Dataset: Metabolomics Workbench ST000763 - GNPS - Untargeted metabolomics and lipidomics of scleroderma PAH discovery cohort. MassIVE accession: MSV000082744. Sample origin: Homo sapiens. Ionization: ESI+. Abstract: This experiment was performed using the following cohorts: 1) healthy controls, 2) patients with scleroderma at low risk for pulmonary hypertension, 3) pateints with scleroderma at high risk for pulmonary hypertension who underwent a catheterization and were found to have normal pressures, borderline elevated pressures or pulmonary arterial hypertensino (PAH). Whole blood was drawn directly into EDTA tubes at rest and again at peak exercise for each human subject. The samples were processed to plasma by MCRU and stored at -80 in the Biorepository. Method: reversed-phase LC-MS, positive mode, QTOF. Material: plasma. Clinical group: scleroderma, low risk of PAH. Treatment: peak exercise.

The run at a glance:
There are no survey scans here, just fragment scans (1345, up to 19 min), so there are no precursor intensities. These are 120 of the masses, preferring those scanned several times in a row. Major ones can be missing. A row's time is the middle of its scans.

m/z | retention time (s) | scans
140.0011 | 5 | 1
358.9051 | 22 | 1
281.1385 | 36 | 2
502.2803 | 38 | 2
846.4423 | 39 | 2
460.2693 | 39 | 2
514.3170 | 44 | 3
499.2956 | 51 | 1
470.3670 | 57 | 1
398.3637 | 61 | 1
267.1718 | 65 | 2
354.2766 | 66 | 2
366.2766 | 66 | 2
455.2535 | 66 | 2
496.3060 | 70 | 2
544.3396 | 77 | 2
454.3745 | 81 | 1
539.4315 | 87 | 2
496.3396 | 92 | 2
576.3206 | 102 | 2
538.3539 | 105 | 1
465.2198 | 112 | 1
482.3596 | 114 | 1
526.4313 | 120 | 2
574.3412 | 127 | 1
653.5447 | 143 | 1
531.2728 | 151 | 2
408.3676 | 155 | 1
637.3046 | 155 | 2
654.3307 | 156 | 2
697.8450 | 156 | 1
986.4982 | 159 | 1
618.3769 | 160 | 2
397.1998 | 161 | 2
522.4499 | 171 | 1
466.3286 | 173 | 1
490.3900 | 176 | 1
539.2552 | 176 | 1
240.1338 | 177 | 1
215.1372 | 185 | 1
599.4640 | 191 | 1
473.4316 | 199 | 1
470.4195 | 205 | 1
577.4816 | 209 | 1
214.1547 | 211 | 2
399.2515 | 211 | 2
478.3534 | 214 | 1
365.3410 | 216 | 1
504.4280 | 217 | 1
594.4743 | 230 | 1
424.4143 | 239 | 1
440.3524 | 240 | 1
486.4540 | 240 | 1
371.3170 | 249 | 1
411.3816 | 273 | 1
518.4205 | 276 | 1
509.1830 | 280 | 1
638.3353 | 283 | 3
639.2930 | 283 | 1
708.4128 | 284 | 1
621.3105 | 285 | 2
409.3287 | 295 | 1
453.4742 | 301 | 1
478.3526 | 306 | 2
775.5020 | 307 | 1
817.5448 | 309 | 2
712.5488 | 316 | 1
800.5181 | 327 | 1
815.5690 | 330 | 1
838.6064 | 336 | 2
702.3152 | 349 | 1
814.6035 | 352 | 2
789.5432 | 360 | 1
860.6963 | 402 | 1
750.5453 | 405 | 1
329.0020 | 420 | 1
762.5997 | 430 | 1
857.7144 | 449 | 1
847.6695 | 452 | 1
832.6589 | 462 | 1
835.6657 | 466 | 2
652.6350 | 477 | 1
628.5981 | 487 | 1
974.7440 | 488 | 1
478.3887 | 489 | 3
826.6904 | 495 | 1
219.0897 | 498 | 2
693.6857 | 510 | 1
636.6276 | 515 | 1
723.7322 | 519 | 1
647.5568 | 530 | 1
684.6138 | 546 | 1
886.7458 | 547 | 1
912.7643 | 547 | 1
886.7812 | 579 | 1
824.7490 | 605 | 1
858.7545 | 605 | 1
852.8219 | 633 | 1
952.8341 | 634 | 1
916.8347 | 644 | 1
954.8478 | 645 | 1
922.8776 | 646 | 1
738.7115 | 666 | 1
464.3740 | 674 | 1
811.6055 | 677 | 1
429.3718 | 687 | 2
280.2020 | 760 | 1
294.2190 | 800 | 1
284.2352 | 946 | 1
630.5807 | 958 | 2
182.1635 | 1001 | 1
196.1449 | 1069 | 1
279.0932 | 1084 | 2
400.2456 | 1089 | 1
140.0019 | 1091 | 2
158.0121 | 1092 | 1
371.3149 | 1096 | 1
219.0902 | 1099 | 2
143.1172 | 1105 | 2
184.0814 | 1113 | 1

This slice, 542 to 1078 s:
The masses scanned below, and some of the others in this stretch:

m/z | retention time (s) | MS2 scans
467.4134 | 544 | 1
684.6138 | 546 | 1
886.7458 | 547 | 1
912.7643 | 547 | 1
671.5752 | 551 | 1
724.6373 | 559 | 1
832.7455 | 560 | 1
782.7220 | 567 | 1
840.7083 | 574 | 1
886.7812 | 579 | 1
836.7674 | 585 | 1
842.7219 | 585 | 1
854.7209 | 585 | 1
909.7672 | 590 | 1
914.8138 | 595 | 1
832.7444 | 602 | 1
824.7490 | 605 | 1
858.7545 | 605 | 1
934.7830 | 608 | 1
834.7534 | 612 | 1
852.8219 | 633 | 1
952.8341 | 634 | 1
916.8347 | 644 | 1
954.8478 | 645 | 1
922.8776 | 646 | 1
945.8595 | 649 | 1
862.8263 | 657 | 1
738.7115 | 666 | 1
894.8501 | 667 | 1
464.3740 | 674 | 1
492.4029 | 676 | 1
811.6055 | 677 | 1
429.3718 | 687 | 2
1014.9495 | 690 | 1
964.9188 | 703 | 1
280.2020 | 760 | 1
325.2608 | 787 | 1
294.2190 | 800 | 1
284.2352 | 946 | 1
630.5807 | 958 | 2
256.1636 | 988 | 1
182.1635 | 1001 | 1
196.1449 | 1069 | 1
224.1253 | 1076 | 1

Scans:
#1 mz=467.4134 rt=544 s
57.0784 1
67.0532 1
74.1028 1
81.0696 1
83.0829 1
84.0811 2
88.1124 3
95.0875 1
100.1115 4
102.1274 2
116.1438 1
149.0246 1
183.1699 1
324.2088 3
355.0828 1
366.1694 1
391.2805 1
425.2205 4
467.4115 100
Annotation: Small ions: 116.1438 C7H18N+, 102.1274 C6H16N+, 100.1115 C6H14N+, 88.1124 C5H14N+, 84.0811 C5H10N+, 81.0696 C6H9+. Often a marker: 84.0811 (lysine or pipecolate immonium); isomers are possible. No formula scored well. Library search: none.

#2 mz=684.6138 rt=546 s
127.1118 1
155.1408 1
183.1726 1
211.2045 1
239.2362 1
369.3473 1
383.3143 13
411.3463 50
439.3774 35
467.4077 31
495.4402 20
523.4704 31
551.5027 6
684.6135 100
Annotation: [M+NH4]+ of TG 38:0, C41H78O6 (rule-based lipid annotation). Only the total of carbons and double bonds is known.
Peak assignments:
- 383.3143 C23H43O4+
- 411.3463 C25H47O4+
- 439.3774 C27H51O4+
- 467.4077 C29H55O4+
- 495.4402 C31H59O4+
- 523.4704 C33H63O4+
- 551.5027 C35H67O4+
- 684.6135 C41H82NO6+ (precursor)

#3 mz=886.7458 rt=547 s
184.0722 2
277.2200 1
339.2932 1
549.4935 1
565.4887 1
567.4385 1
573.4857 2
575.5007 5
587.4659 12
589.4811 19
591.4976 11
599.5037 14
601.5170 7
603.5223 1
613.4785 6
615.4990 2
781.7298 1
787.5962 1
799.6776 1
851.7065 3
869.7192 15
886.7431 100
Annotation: Ion formula probably C55H100NO7+.
Peak assignments:
- 573.4857 C37H65O4+
- 575.5007 C37H67O4+
- 587.4659 C37H63O5+
- 589.4811 C37H65O5+
- 591.4976 C37H67O5+
- 599.5037 C39H67O4+
- 601.5170 C39H69O4+
- 613.4785 C39H65O5+
- 615.4990 C39H67O5+
- 851.7065 C55H95O6+ (H2O + NH3 lost)
- 869.7192 C55H97O7+ (NH3 lost)
- 886.7431 C55H100NO7+ (precursor)

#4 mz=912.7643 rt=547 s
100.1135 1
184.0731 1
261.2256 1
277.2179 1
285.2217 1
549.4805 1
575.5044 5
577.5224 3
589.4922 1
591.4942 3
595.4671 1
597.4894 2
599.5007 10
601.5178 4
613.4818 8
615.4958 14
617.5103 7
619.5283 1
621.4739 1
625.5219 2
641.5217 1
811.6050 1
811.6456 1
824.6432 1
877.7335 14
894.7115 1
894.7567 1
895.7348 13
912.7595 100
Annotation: The ion is C57H102NO7+. Estimated probability 1.00. Class: Glycerolipids.
Peak assignments:
- 277.2179 C18H29O2+
- 285.2217 C20H29O+
- 575.5044 C37H67O4+
- 597.4894 C39H65O4+
- 599.5007 C39H67O4+
- 601.5178 C39H69O4+
- 613.4818 C39H65O5+
- 615.4958 C39H67O5+
- 617.5103 C39H69O5+
- 619.5283 C39H71O5+
- 621.4739 C37H65O7+
- 625.5219 C41H69O4+
- 877.7335 C57H97O6+ (H2O + NH3 lost)
- 894.7567 C57H100NO6+ (H2O lost)
- 895.7348 C57H99O7+ (NH3 lost)
- 912.7595 C57H102NO7+ (precursor)

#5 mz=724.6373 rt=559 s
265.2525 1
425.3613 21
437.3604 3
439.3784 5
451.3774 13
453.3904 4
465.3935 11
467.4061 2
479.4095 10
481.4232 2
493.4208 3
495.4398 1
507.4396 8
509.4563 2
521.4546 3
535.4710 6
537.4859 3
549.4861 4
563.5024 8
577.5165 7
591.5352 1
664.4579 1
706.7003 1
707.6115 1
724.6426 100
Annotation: Likely formula C44H82O6 ([M+NH4]+, ion C44H86NO6+). Estimated probability 0.98. Class: Glycerolipids.
Peak assignments:
- 425.3613 C26H49O4+
- 437.3604 C27H49O4+
- 439.3784 C27H51O4+
- 451.3774 C28H51O4+
- 465.3935 C29H53O4+
- 479.4095 C30H55O4+
- 481.4232 C30H57O4+
- 495.4398 C31H59O4+
- 507.4396 C32H59O4+
- 509.4563 C32H61O4+
- 521.4546 C33H61O4+
- 535.4710 C34H63O4+
- 537.4859 C34H65O4+
- 549.4861 C35H65O4+
- 563.5024 C36H67O4+
- 577.5165 C37H69O4+
- 591.5352 C38H71O4+
- 724.6426 C44H86NO6+ (precursor)

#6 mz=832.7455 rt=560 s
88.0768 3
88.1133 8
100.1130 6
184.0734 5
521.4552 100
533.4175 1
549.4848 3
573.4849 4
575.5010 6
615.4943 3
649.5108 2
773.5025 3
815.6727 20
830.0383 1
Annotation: Likely formula C52H94O6 ([M+NH4]+, ion C52H98NO6+). Estimated probability 0.92. Class: Glycerolipids.
Peak assignments:
- 521.4552 C33H61O4+
- 573.4849 C37H65O4+
- 575.5010 C37H67O4+

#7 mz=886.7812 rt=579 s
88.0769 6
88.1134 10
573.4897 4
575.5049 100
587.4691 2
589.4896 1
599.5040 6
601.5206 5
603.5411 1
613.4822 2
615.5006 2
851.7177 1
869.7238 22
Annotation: The ion is C56H104NO6+. Estimated probability 0.99.
Peak assignments:
- 573.4897 C37H65O4+
- 575.5049 C37H67O4+
- 599.5040 C39H67O4+
- 601.5206 C39H69O4+

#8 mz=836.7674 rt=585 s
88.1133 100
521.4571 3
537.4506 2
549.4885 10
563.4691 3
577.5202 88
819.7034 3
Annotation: The ion is C52H102NO6+. Estimated probability 0.99. Class: Glycerolipids.
Peak assignments:
- 549.4885 C35H65O4+
- 577.5202 C37H69O4+

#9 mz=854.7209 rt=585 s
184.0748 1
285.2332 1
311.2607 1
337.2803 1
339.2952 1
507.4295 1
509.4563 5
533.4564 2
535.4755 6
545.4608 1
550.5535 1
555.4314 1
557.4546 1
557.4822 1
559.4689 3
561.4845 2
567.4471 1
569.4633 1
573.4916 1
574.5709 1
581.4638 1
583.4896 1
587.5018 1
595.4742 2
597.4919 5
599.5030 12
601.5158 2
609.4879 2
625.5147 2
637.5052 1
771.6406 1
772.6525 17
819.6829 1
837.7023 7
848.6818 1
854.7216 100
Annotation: Ion formula probably C54H96NO6+. Estimated probability 0.86.
Peak assignments:
- 184.0748 C12H10NO+
- 509.4563 C32H61O4+
- 533.4564 C34H61O4+
- 545.4608 C35H61O4+
- 550.5535 C36H72NO2+
- 557.4546 C36H61O4+
- 559.4689 C36H63O4+
- 561.4845 C36H65O4+
- 583.4896 C35H67O6+
- 587.5018 C38H67O4+
- 595.4742 C39H63O4+
- 597.4919 C39H65O4+
- 599.5030 C39H67O4+
- 601.5158 C39H69O4+
- 609.4879 C40H65O4+
- 819.6829 C54H91O5+ (H2O + NH3 lost)
- 837.7023 C54H93O6+ (NH3 lost)
- 854.7216 C54H96NO6+ (precursor)

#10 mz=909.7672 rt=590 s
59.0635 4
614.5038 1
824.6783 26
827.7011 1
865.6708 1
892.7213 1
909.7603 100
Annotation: The ion is C57H101N2O6+. Another ion of the same compound would help confirm this. Estimated probability 0.93.
Peak assignments:
- 824.6783 C52H90NO6+ (C5H11N lost)
- 909.7603 C57H101N2O6+ (precursor)

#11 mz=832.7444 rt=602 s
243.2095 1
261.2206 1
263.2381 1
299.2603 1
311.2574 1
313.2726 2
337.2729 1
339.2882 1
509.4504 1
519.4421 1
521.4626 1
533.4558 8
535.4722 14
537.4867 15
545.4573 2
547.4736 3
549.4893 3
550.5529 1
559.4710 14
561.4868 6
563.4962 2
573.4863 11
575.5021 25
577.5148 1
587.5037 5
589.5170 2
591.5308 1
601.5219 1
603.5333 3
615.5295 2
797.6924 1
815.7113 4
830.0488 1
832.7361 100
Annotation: Ion formula probably C52H98NO6+.
Peak assignments:
- 261.2206 C18H29O+
- 313.2726 C19H37O3+
- 533.4558 C34H61O4+
- 535.4722 C34H63O4+
- 537.4867 C34H65O4+
- 545.4573 C35H61O4+
- 547.4736 C35H63O4+
- 549.4893 C35H65O4+
- 559.4710 C36H63O4+
- 561.4868 C36H65O4+
- 573.4863 C37H65O4+
- 575.5021 C37H67O4+
- 587.5037 C38H67O4+
- 589.5170 C38H69O4+
- 603.5333 C39H71O4+
- 815.7113 C52H95O6+ (NH3 lost)
- 832.7361 C52H98NO6+ (precursor)

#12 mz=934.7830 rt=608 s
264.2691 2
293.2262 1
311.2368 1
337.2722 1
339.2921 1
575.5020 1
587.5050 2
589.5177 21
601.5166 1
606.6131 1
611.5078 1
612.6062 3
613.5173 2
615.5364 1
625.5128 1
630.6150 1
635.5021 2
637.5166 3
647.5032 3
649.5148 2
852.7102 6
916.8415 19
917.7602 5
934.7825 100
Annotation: The ion is C60H104NO6+. Estimated probability 0.99. Class: Glycerolipids.
Peak assignments:
- 264.2691 C18H34N+
- 311.2368 C22H31O+
- 575.5020 C37H67O4+
- 587.5050 C38H67O4+
- 589.5177 C38H69O4+
- 601.5166 C39H69O4+
- 612.6062 C42H78NO+
- 613.5173 C40H69O4+
- 635.5021 C42H67O4+
- 637.5166 C42H69O4+
- 647.5032 C43H67O4+
- 649.5148 C43H69O4+
- 852.7102 C54H94NO6+ (C6H10 lost)
- 917.7602 C60H101O6+ (NH3 lost)
- 934.7825 C60H104NO6+ (precursor)

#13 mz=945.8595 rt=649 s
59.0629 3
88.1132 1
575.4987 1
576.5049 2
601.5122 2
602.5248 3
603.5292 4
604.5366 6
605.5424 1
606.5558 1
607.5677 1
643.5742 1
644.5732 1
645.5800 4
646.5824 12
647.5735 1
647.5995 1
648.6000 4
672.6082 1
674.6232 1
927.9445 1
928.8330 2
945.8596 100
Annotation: The ion is C59H113N2O6+. Another ion of the same compound would help confirm this. Estimated probability 0.95.
Peak assignments:
- 88.1132 C5H14N+
- 575.4987 C32H67N2O6+
- 601.5122 C34H69N2O6+
- 603.5292 C34H71N2O6+
- 607.5677 C39H75O4+
- 646.5824 C41H76NO4+
- 647.5735 C40H75N2O4+
- 928.8330 C59H110NO6+ (NH3 lost)
- 945.8596 C59H113N2O6+ (precursor)

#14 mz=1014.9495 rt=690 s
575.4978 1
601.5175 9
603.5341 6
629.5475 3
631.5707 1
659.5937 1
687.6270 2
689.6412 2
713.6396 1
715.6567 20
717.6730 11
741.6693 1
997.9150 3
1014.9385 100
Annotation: Ion formula probably C65H124NO6+.
Peak assignments:
- 601.5175 C39H69O4+
- 603.5341 C39H71O4+
- 629.5475 C41H73O4+
- 659.5937 C43H79O4+
- 687.6270 C45H83O4+
- 689.6412 C45H85O4+
- 713.6396 C47H85O4+
- 715.6567 C47H87O4+
- 717.6730 C47H89O4+
- 997.9150 C65H121O6+ (NH3 lost)
- 1014.9385 C65H124NO6+ (precursor)

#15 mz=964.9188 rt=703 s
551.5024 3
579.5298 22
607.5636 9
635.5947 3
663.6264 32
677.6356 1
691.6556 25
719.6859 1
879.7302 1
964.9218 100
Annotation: Ion formula probably C61H122NO6+.
Peak assignments:
- 551.5024 C35H67O4+
- 607.5636 C39H75O4+
- 635.5947 C41H79O4+
- 663.6264 C43H83O4+
- 691.6556 C45H87O4+
- 964.9218 C61H122NO6+ (precursor)

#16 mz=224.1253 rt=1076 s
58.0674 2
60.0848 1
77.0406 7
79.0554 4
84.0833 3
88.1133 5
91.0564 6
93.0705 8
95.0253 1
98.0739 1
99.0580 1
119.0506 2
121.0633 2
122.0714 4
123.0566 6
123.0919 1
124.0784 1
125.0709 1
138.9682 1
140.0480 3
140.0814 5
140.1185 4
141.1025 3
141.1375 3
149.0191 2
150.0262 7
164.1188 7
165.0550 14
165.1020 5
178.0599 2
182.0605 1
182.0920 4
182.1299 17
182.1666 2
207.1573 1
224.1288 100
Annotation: The ion is C12H18NO3+. Estimated probability 0.91.
Peak assignments:
- 79.0554 C6H7+
- 88.1133 C5H14N+
- 93.0705 C7H9+
- 119.0506 C8H7O+
- 165.0550 C9H9O3+ (C3H9N lost)
- 224.1288 C12H18NO3+ (precursor)

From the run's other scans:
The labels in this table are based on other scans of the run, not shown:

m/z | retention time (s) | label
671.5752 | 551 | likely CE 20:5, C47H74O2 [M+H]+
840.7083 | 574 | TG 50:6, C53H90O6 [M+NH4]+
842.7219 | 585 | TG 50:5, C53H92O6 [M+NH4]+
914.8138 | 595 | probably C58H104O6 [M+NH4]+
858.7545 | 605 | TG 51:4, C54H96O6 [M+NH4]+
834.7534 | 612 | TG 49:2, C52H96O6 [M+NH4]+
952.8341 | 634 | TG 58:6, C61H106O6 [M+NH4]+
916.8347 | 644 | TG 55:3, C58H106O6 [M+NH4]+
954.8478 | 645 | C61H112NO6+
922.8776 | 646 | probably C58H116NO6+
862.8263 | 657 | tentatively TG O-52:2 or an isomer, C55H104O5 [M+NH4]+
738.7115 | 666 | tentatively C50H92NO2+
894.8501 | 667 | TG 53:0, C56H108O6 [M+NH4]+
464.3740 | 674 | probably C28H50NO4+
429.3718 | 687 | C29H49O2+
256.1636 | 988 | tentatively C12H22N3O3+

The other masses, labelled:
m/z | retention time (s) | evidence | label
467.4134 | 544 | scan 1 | unknown
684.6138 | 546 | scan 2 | TG 38:0, C41H78O6 [M+NH4]+
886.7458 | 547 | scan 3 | tentatively C55H100NO7+
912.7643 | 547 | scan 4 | C57H102NO7+
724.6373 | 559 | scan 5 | probably C44H82O6 [M+NH4]+
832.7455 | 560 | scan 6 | probably C52H94O6 [M+NH4]+
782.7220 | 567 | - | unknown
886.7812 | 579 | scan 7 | C56H104NO6+
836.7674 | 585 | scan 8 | C52H102NO6+
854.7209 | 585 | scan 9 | tentatively C54H96NO6+
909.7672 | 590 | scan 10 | probably C57H101N2O6+
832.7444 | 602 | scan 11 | tentatively C52H98NO6+
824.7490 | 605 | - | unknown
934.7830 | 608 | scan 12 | C60H104NO6+
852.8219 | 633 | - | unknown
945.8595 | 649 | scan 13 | probably C59H113N2O6+
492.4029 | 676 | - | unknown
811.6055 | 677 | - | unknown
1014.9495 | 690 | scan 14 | tentatively C65H124NO6+
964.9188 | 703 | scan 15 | tentatively C61H122NO6+
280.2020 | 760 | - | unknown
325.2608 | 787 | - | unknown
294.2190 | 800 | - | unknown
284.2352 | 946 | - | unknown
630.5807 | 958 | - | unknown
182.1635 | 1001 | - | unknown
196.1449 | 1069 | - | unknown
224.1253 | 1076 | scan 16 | C12H18NO3+